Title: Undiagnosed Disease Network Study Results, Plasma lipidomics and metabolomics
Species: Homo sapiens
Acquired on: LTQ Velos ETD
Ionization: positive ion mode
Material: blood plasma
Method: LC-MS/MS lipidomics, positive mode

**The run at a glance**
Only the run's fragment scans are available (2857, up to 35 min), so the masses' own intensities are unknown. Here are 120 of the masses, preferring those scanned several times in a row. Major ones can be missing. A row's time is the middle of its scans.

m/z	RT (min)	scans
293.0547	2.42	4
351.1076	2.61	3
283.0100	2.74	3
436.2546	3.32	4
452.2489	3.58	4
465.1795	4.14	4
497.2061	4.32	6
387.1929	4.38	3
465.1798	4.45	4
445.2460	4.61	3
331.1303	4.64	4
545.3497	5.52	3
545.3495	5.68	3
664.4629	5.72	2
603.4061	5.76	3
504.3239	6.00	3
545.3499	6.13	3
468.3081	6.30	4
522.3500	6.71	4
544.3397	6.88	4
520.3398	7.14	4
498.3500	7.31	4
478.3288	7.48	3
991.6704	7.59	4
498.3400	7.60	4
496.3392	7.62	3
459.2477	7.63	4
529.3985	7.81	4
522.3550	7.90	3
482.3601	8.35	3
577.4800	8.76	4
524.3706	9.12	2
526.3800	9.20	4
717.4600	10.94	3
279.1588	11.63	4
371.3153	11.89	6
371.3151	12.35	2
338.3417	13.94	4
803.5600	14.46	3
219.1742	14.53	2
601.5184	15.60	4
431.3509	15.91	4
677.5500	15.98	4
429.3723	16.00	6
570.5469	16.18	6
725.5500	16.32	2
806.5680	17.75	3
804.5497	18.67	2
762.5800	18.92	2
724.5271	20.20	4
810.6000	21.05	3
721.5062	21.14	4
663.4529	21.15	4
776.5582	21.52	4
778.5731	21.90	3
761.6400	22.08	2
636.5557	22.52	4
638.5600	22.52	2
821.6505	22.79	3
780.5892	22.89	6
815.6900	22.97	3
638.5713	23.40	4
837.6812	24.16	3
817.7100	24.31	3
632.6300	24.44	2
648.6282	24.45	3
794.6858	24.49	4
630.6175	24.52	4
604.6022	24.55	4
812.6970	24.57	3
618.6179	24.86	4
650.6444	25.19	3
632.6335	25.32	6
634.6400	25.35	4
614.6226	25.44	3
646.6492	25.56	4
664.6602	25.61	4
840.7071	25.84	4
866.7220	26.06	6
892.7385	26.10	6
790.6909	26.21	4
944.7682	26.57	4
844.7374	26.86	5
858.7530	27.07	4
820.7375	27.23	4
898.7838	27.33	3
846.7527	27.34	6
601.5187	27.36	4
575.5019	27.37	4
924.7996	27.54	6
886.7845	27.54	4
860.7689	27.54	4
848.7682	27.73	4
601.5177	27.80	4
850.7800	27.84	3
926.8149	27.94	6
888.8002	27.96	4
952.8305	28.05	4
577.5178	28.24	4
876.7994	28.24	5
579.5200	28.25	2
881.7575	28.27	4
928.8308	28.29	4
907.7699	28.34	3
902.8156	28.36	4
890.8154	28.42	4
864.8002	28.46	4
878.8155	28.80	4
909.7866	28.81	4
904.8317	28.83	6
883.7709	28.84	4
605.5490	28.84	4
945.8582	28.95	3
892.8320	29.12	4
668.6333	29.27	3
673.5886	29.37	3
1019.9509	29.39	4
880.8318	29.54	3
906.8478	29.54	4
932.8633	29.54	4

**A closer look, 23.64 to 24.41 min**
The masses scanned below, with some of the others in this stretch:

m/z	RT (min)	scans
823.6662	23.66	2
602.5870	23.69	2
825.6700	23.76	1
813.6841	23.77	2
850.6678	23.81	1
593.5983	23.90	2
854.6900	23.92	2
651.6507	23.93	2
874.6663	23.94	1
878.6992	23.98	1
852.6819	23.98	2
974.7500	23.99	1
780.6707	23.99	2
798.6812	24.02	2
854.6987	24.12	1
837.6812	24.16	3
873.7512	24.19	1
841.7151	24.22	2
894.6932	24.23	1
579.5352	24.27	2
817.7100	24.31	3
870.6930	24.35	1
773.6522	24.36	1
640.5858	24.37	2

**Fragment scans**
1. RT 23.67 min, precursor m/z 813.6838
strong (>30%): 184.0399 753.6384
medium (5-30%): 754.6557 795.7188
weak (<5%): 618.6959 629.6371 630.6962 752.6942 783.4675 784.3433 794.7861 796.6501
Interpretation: Tentative composition C47H94N2O6P+. A better scan would help confirm this.
Assigned peaks:
184.0399 = C11H6NO2+

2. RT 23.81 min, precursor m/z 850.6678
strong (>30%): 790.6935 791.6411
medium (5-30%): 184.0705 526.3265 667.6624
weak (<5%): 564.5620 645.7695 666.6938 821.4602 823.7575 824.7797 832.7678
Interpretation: Tentative composition C50H93NO7P+. A better scan would help confirm this.

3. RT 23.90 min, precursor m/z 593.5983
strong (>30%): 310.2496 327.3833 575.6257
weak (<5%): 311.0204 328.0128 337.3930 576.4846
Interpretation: Tentative composition C38H77N2O2+. A better scan would help confirm this.

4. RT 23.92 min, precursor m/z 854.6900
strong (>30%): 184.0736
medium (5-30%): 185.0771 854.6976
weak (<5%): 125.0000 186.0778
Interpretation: Likely the lipid PC O-42:4 (C50H94NO7P, [M+H]+). What was isolated is the M+2 isotope of that ion.

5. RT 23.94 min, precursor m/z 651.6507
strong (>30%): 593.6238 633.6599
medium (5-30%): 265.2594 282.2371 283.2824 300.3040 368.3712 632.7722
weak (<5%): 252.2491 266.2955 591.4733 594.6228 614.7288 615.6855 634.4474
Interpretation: Likely inorganic or metal-containing ion. A better scan would help confirm this.

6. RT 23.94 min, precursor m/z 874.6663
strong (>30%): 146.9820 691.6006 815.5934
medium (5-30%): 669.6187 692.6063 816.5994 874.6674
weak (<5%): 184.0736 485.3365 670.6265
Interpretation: Likely the lipid PC O-42:4 (C50H94NO7P, [M+Na]+). This ion alone may not settle the call.
Assigned peaks:
146.9820 = C2H5NaO4P+
669.6187 = C45H81O3+
815.5934 = C47H85NaO7P+ (C3H9N lost)
874.6674 = C50H94NNaO7P+ (precursor)

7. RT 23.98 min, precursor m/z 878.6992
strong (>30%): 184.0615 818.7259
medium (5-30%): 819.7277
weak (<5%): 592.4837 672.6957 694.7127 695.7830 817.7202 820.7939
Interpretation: Tentative composition C52H97NO7P+. A better scan would help confirm this.

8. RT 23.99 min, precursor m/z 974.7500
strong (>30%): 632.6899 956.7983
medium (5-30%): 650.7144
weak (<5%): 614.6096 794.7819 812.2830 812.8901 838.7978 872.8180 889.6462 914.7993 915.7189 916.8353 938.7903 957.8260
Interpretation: Tentative composition C54H104NO13+. A better scan would help confirm this. Much of the strong signal is not assigned to this ion.

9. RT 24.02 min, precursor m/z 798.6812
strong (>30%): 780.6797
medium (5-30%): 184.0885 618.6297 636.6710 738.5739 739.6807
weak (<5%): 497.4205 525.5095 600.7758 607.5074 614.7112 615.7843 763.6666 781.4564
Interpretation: Tentative composition C47H92NO8+.

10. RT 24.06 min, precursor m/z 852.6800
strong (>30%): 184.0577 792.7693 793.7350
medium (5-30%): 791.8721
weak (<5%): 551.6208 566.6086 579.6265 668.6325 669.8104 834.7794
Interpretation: Elutes with scan 6, and together they fit one molecule, C50H94NO7P, as [M+Na]+ there and [M+H]+ here. So this ion is probably C50H95NO7P+.

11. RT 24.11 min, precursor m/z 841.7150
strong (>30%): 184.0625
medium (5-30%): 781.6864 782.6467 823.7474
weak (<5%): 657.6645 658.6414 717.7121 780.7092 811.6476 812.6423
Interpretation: Likely the lipid SM 44:2;O2 (C49H97N2O6P, [M+H]+). A better scan would help confirm this.
Assigned peaks:
184.0625 = C11H8N2O+•
781.6864 = C48H94O5P+ (CH4N2O lost)

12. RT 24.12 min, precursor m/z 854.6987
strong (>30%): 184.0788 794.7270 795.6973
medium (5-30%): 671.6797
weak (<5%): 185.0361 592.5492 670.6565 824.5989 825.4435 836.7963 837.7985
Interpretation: Tentative composition C50H97NO7P+.

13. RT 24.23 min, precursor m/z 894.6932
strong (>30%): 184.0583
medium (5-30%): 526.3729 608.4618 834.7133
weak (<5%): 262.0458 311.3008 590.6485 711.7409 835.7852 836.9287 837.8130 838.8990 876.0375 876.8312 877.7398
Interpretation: Tentative composition C52H97NO8P+. A better scan would help confirm this.

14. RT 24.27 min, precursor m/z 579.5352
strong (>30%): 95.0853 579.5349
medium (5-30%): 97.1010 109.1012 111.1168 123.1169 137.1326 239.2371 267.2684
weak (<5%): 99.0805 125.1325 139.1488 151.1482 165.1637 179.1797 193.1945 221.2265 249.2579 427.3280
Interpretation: Tentative composition C37H71O4+.
Assigned peaks:
95.0853 = C7H11+
97.1010 = C7H13+
109.1012 = C8H13+
111.1168 = C8H15+
123.1169 = C9H15+
125.1325 = C9H17+
137.1326 = C10H17+
151.1482 = C11H19+
165.1637 = C12H21+
221.2265 = C16H29+
239.2371 = C16H31O+
249.2579 = C18H33+
267.2684 = C18H35O+
579.5349 = C37H71O4+ (precursor)

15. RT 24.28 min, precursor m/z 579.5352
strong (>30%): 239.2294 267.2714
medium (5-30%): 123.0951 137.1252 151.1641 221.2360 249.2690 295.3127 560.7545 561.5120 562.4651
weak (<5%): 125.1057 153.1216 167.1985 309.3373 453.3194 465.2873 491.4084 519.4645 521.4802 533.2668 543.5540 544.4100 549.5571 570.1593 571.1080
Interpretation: Composition C37H71O4+; not identified further. A better scan would help confirm this.

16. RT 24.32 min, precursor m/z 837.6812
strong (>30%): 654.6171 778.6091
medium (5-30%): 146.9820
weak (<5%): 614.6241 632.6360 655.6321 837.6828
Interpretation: Likely the lipid SM 42:1;O2 (C47H95N2O6P, [M+Na]+).
Assigned peaks:
146.9820 = C2H5NaO4P+
778.6091 = C44H86NNaO6P+ (C3H9N lost)
837.6828 = C47H95N2NaO6P+ (precursor)

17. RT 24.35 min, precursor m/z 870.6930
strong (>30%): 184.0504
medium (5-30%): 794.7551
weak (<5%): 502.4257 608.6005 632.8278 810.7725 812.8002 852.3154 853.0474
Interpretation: A weak lead: PC 42:2, C50H97NO8P, [M]+. A better scan would help confirm this.

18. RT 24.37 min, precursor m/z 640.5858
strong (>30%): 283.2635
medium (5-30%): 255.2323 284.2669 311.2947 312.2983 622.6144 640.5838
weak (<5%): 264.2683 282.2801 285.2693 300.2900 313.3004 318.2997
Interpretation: Tentative composition C39H78NO5+.
Assigned peaks:
255.2323 = C16H31O2+
283.2635 = C18H35O2+
311.2947 = C20H39O2+
640.5838 = C39H78NO5+ (precursor)

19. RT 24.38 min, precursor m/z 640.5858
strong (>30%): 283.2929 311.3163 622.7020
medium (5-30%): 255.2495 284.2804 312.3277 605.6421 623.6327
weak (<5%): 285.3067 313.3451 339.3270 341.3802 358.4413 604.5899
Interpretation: Tentative composition C39H78NO5+. Much of the strong signal is not assigned to this ion.

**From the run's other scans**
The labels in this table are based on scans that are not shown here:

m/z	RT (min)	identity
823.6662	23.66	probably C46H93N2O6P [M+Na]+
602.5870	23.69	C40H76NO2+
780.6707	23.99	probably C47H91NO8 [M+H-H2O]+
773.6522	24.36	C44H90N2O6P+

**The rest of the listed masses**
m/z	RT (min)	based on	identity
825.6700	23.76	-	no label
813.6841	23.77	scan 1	tentatively C47H94N2O6P+
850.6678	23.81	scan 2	tentatively C50H93NO7P+
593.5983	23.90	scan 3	tentatively C38H77N2O2+
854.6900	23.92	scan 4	perhaps an isotope peak of C50H95NO7P+
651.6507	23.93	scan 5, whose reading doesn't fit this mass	no label
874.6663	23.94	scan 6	likely PC O-42:4, C50H94NO7P [M+Na]+
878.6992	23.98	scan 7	tentatively C52H97NO7P+
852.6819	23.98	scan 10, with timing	probably [M+H]+ of the molecule that gives 874.6663 (likely PC O-42:4)
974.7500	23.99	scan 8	tentatively C54H104NO13+ (the spectrum may be mixed)
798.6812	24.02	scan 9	tentatively C47H92NO8+
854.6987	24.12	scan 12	tentatively C50H97NO7P+
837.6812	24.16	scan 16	likely SM 42:1;O2, C47H95N2O6P [M+Na]+
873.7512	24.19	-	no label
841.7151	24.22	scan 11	likely SM 44:2;O2, C49H97N2O6P [M+H]+
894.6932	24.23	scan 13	tentatively C52H97NO8P+
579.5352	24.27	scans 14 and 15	tentatively C37H71O4+
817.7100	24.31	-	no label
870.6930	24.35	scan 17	tentatively PC 42:2, C50H97NO8P [M]+
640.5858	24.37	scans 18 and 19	tentatively C39H78NO5+

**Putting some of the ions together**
- At 23.94 min, 2 masses probably come from one molecule, likely PC O-42:4 (C50H94NO7P): 874.6663 [M+Na]+ and 852.6819 [M+H]+.